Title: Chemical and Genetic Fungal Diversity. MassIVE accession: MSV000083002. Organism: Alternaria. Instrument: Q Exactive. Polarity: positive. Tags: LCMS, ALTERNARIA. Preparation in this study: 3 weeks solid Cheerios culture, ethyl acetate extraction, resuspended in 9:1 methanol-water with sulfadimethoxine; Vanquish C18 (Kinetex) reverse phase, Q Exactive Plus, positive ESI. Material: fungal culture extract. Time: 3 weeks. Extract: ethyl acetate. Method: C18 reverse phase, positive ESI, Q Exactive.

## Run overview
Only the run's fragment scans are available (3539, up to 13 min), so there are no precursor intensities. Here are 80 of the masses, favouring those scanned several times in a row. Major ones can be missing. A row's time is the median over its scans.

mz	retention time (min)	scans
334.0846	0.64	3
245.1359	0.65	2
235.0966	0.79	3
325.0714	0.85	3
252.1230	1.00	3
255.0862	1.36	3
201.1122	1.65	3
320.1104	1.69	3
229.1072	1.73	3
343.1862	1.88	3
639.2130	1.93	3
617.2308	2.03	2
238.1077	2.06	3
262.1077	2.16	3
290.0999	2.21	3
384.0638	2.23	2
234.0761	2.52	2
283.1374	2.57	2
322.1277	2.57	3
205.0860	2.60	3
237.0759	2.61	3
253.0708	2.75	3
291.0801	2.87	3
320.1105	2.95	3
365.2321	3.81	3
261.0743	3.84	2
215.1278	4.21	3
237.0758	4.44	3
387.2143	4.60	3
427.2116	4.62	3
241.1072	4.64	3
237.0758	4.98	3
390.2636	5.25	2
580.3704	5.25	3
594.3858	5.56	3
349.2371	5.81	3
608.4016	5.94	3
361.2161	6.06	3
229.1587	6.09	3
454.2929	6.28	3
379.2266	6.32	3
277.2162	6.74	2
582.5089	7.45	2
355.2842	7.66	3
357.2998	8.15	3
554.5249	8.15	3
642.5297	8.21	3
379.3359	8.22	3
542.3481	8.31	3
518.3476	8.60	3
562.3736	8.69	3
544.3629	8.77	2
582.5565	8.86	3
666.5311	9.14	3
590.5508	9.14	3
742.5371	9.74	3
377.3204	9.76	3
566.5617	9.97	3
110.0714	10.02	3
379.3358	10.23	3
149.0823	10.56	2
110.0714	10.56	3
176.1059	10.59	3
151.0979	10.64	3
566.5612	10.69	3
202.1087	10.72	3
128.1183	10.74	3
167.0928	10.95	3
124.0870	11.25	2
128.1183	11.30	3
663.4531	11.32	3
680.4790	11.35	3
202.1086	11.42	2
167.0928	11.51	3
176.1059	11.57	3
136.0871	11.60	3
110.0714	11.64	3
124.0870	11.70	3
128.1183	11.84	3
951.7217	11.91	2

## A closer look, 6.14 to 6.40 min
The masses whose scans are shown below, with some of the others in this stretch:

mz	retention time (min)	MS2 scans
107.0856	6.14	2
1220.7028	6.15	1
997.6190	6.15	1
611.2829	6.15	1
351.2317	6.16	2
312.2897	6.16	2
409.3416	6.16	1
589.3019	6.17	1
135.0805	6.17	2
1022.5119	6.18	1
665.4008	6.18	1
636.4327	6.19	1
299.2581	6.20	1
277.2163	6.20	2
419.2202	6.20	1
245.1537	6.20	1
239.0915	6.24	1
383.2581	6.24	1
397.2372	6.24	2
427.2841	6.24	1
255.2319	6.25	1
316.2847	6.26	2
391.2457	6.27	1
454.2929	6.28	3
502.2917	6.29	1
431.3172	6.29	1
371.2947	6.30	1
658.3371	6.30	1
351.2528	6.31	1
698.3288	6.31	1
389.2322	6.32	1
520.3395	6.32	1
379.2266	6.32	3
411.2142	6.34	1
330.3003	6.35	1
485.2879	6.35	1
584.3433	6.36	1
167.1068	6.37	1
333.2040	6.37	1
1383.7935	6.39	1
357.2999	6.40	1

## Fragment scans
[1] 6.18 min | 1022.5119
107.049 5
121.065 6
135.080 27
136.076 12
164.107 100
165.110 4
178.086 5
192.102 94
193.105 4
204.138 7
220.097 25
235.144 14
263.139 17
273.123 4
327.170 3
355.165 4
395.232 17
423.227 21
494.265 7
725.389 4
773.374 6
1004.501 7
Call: Low-mass fragments fit 164.107 C10H14NO+, 136.076 C8H10NO+, 135.080 C9H11O+, 121.065 C8H9O+, 107.049 C7H7O+. Formula: undetermined. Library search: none.

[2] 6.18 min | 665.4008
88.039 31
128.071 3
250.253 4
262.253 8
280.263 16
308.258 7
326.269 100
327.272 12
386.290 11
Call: Low-mass fragments fit 88.039 C3H6NO2+. Ranked ion formulas (unconfirmed): C35H57N2O10+ 0.37. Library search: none.

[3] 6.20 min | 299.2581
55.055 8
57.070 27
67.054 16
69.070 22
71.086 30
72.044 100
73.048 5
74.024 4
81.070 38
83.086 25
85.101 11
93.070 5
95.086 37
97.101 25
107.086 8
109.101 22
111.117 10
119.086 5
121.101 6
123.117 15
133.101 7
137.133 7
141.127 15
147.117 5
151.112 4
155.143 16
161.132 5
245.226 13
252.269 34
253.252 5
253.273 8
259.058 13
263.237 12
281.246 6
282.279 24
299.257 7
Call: Ion C18H35O3+, likely [M+H]+ of C18H34O3; structure open. Estimated probability 0.74.
Chance of each structure for C18H34O3 [M+H]+: FA 18:1+1O, CCCCCCCCC1OC1CCCCCCCC(=O)O 0.08; other 0.92
Annotated peaks: 299.257 C18H35O3+ (precursor); 263.237 C18H31O+ (2 H2O lost); 245.226 C18H29+ (3 H2O lost); 161.132 C12H17+; 155.143 C10H19O+; 151.112 C10H15O+; 147.117 C11H15+; 141.127 C9H17O+; 137.133 C10H17+; 133.101 C10H13+; 123.117 C9H15+; 119.086 C9H11+; 111.117 C8H15+; 109.101 C8H13+; 107.086 C8H11+; 97.101 C7H13+; 95.086 C7H11+; 93.070 C7H9+; 85.101 C6H13+; 83.086 C6H11+; 81.070 C6H9+; 71.086 C5H11+; 69.070 C5H9+; 67.054 C5H7+; 57.070 C4H9+; 55.055 C4H7+

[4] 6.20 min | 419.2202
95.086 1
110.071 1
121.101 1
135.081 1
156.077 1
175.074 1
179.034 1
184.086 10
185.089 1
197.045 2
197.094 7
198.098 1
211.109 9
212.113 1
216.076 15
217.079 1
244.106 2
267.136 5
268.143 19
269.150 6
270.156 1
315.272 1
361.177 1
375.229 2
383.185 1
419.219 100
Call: Ion formula probably C25H32NaO4+. Another ion of the same compound would help confirm this. Estimated probability 0.69.
Annotated peaks: 419.219 C25H32NaO4+ (precursor); 375.229 C24H32NaO2+ (CO2 lost); 268.143 C16H21NaO2+•; 267.136 C16H20NaO2+; 216.076 C11H13NaO3+•; 211.109 C13H16NaO+; 197.094 C12H14NaO+; 184.086 C11H13NaO+•; 179.034 C9H7O4+; 175.074 C9H12NaO2+; 135.081 C9H11O+

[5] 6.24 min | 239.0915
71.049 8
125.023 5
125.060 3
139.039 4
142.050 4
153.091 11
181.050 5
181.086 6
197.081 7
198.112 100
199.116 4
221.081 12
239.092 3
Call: Ion C12H15O5+, likely [M+H]+ of C12H14O5; structure open. Much of the strong signal is not assigned to this ion.

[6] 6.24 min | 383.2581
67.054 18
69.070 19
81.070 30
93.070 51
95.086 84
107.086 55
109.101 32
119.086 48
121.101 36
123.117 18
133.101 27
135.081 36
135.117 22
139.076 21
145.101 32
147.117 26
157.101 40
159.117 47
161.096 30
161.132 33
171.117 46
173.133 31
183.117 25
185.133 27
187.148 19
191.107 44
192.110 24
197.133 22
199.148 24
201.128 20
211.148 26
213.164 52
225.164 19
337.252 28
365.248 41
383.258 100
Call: Ion formula C25H35O3+; adduct and structure open. Estimated probability 1.00.
Annotated peaks: 383.258 C25H35O3+ (precursor); 365.248 C25H33O2+ (H2O lost); 337.252 C24H33O+ (CH2O2 lost); 225.164 C17H21+; 213.164 C16H21+; 211.148 C16H19+; 201.128 C14H17O+; 199.148 C15H19+; 197.133 C15H17+; 191.107 C12H15O2+; 187.148 C14H19+; 185.133 C14H17+; 183.117 C14H15+; 173.133 C13H17+; 171.117 C13H15+; 161.132 C12H17+; 161.096 C11H13O+; 159.117 C12H15+; 157.101 C12H13+; 147.117 C11H15+; 145.101 C11H13+; 139.076 C8H11O2+; 135.117 C10H15+; 135.081 C9H11O+; 133.101 C10H13+; 123.117 C9H15+; 119.086 C9H11+; 109.101 C8H13+; 107.086 C8H11+; 95.086 C7H11+; 93.070 C7H9+; 81.070 C6H9+; 69.070 C5H9+; 67.054 C5H7+

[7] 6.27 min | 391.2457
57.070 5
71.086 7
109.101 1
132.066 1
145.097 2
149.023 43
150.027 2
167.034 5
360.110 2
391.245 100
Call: Ion formula probably C21H36NaO5+. A better scan would help confirm this. Estimated probability 0.81.
Annotated peaks: 391.245 C21H36NaO5+ (precursor); 167.034 C8H7O4+; 149.023 C8H5O3+; 71.086 C5H11+; 57.070 C4H9+

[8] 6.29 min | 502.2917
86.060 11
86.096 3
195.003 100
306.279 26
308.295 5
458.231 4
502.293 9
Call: [M+Na]+ of C23H46NO7P; a weak lead is GP-NAE 18:1, CCCCCCCCC=CCCCCCCCC(=O)NCCOP(=O)(O)OCC(O)CO or something close to it. Estimated probability 0.51. Class: Glycerophospholipids.
Annotated peaks: 502.293 C23H46NNaO7P+ (precursor); 308.295 C20H38NO+; 306.279 C20H36NO+; 195.003 C3H9NaO6P+; 86.060 C4H8NO+

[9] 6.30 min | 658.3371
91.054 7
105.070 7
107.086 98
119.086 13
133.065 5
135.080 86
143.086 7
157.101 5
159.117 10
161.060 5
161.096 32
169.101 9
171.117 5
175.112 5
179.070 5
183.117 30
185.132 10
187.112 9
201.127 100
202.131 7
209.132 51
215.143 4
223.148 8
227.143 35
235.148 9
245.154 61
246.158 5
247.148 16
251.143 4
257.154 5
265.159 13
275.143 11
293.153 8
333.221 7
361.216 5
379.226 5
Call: Ranked ion formulas (unconfirmed): C39H48NO8+ 0.55. The first would be C39H47NO8 as [M+H]+. Under C39H48NO8+: fragments: 379.226 C25H31O3+, 361.216 C25H29O2+, 333.221 C24H29O+, 293.153 C20H21O2+, 275.143 C20H19O+, 265.159 C19H21O+, 257.154 C17H21O2+, 251.143 C18H19O+, 247.148 C19H19+, 245.154 C16H21O2+, 235.148 C18H19+, 227.143 C16H19O+, 223.148 C17H19+, 215.143 C15H19O+, 209.132 C16H17+, 201.127 C14H17O+, 187.112 C13H15O+, 185.132 C14H17+, 183.117 C14H15+, 179.070 C10H11O3+, 175.112 C12H15O+, 171.117 C13H15+, 169.101 C13H13+, 161.096 C11H13O+, 161.060 C10H9O2+, 159.117 C12H15+, 157.101 C12H13+, 143.086 C11H11+, 135.080 C9H11O+, 133.065 C9H9O+, 119.086 C9H11+, 107.086 C8H11+, 105.070 C8H9+, 91.054 C7H7+. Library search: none.

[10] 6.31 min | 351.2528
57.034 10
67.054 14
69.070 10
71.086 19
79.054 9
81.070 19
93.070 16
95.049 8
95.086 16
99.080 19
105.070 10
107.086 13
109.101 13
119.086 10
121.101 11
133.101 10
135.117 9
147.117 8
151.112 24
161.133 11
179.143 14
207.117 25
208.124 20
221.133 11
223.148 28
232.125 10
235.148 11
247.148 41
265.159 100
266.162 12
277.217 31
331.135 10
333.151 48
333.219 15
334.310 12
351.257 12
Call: Ion formula C21H35O4+; adduct and structure open. A better scan would help confirm this.

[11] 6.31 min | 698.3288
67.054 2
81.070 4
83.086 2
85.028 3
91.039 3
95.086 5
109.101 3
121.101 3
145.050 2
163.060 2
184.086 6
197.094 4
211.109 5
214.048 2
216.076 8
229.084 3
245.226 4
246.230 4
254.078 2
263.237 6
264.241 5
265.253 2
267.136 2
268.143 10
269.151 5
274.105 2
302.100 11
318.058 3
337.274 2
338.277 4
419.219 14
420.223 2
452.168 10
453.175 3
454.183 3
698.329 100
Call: Low-mass fragments fit 145.050 C6H9O4+, 109.101 C8H13+, 95.086 C7H11+, 91.039 C3H7O3+, 85.028 C4H5O2+, 83.086 C6H11+, 81.070 C6H9+, 67.054 C5H7+. Formula: undetermined. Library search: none.

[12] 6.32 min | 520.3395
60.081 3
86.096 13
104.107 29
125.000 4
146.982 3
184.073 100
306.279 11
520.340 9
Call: Ion C26H51NO7P+, likely [M+H]+ of C26H50NO7P; structure open. Estimated probability 0.95. Class: Glycerophospholipids.
Annotated peaks: 520.340 C26H51NO7P+ (precursor); 306.279 C20H36NO+; 184.073 C5H15NO4P+; 125.000 C2H6O4P+; 104.107 C5H14NO+; 86.096 C5H12N+

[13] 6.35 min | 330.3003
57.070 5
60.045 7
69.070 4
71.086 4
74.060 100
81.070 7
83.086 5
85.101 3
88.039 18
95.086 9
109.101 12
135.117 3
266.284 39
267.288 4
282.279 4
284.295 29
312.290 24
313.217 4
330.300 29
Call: Ion formula C19H40NO3+; adduct and structure open. Estimated probability 1.00.
Annotated peaks: 330.300 C19H40NO3+ (precursor); 312.290 C19H38NO2+ (H2O lost); 284.295 C18H38NO+ (CH2O2 lost); 266.284 C18H36N+ (CH2O2 + H2O lost); 109.101 C8H13+; 95.086 C7H11+; 88.039 C3H6NO2+; 83.086 C6H11+; 81.070 C6H9+; 74.060 C3H8NO+; 71.086 C5H11+; 69.070 C5H9+; 60.045 C2H6NO+; 57.070 C4H9+

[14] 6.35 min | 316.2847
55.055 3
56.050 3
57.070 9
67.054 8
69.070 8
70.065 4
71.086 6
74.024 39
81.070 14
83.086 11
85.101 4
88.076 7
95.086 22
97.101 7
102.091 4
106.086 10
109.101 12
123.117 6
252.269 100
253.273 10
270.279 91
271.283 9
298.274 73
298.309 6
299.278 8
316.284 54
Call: Elutes with scan 3, and together they fit one molecule, C18H34O3, as [M+H]+ there and [M+NH4]+ here. That would make the ion C18H38NO3+.
Annotated peaks: 316.284 C18H38NO3+ (precursor); 298.274 C18H36NO2+ (H2O lost); 270.279 C17H36NO+ (CH2O2 lost); 252.269 C17H34N+ (CH2O2 + H2O lost); 123.117 C9H15+; 109.101 C8H13+; 106.086 C4H12NO2+; 102.091 C5H12NO+; 97.101 C7H13+; 95.086 C7H11+; 88.076 C4H10NO+; 83.086 C6H11+; 81.070 C6H9+; 74.024 C2H4NO2+; 71.086 C5H11+; 70.065 C4H8N+; 69.070 C5H9+; 67.054 C5H7+; 57.070 C4H9+

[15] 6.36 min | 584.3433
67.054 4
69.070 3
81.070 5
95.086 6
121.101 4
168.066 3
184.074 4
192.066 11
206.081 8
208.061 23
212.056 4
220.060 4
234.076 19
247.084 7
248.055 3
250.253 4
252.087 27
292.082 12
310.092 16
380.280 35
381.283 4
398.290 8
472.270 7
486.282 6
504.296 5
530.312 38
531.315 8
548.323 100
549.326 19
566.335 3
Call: Ion formula probably C30H50NO10+. Estimated probability 0.78.
Annotated peaks: 548.323 C30H46NO8+ (2 H2O lost); 530.312 C30H44NO7+ (3 H2O lost); 504.296 C28H42NO7+; 472.270 C27H38NO6+; 398.290 C22H40NO5+; 380.280 C22H38NO4+; 310.092 C14H16NO7+; 292.082 C14H14NO6+; 252.087 C12H14NO5+; 234.076 C12H12NO4+; 208.061 C10H10NO4+; 206.081 C11H12NO3+; 192.066 C10H10NO3+; 95.086 C7H11+; 81.070 C6H9+

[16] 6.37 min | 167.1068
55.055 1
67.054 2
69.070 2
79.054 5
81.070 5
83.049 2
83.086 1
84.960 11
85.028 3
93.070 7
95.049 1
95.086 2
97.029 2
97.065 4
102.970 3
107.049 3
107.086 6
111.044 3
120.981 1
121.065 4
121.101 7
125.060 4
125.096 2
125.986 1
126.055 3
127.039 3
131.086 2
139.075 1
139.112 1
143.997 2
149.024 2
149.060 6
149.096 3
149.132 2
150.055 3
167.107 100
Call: Ion formula C10H15O2+; adduct and structure open. Estimated probability 1.00.
Annotated peaks: 167.107 C10H15O2+ (precursor); 149.096 C10H13O+ (H2O lost); 139.112 C9H15O+ (CO lost); 139.075 C8H11O2+ (C2H4 lost); 131.086 C10H11+ (2 H2O lost); 125.096 C8H13O+ (C2H2O lost); 125.060 C7H9O2+ (C3H6 lost); 121.065 C8H9O+ (C2H6O lost); 111.044 C6H7O2+ (C4H8 lost); 107.086 C8H11+ (C2H4O2 lost); 107.049 C7H7O+ (C3H8O lost); 97.065 C6H9O+ (C4H6O lost); 97.029 C5H5O2+ (C5H10 lost); 95.086 C7H11+ (C3H4O2 lost); 95.049 C6H7O+ (C4H8O lost); 93.070 C7H9+ (C3H6O2 lost); 85.028 C4H5O2+ (C6H10 lost); 83.086 C6H11+ (C4H4O2 lost); 83.049 C5H7O+ (C5H8O lost); 81.070 C6H9+ (C4H6O2 lost); 79.054 C6H7+ (C4H8O2 lost); 69.070 C5H9+ (C5H6O2 lost); 67.054 C5H7+; 55.055 C4H7+

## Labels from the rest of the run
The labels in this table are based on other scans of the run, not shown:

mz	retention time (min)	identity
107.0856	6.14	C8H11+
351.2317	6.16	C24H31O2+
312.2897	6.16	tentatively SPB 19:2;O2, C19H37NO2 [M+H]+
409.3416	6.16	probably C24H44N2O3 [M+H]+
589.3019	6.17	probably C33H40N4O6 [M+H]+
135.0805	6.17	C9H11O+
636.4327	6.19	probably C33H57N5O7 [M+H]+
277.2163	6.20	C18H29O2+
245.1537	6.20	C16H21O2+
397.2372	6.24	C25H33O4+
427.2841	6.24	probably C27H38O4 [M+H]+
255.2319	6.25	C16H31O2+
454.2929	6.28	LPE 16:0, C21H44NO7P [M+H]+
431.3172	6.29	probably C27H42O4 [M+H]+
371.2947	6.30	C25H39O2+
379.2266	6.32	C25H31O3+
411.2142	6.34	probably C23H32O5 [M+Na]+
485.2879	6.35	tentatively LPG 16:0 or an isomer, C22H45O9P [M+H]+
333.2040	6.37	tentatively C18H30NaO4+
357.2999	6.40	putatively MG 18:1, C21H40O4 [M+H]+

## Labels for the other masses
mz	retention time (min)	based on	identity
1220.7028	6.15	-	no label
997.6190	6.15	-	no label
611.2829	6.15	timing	probably [M+Na]+ of the molecule that gives 589.3019 (C33H40N4O6)
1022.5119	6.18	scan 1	no label
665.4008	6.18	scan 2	no label
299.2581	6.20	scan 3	probably C18H34O3 [M+H]+
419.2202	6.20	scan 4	tentatively C25H32NaO4+
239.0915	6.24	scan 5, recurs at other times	probably C12H14O5 [M+H]+ (the spectrum may be mixed) (perhaps background, or a peak's tail)
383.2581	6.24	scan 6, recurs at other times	C25H35O3+ (perhaps background, or a peak's tail)
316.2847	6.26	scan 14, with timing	probably [M+NH4]+ of the molecule that gives 299.2581 (C18H34O3)
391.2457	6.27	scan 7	tentatively C21H36NaO5+
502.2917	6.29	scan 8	tentatively GP-NAE 18:1 or an isomer, C23H46NO7P [M+Na]+
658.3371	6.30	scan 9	no label
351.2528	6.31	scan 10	probably C21H35O4+
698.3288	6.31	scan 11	no label
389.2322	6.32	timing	probably [M+H]+ of the molecule that gives 411.2142 (C23H32O5)
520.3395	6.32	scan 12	probably C26H50NO7P [M+H]+
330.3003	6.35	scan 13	C19H40NO3+
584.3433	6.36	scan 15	tentatively C30H50NO10+
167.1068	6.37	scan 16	C10H15O2+
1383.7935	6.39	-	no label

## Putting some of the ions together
- At 6.17 min, 2 masses probably come from one molecule, C33H40N4O6: 589.3019 [M+H]+ and 611.2829 [M+Na]+.
- At 6.20 min, 2 masses probably come from one molecule, C18H34O3: 299.2581 [M+H]+ and 316.2847 [M+NH4]+.
- At 6.34 min, 2 masses probably come from one molecule, C23H32O5: 411.2142 [M+Na]+ and 389.2322 [M+H]+.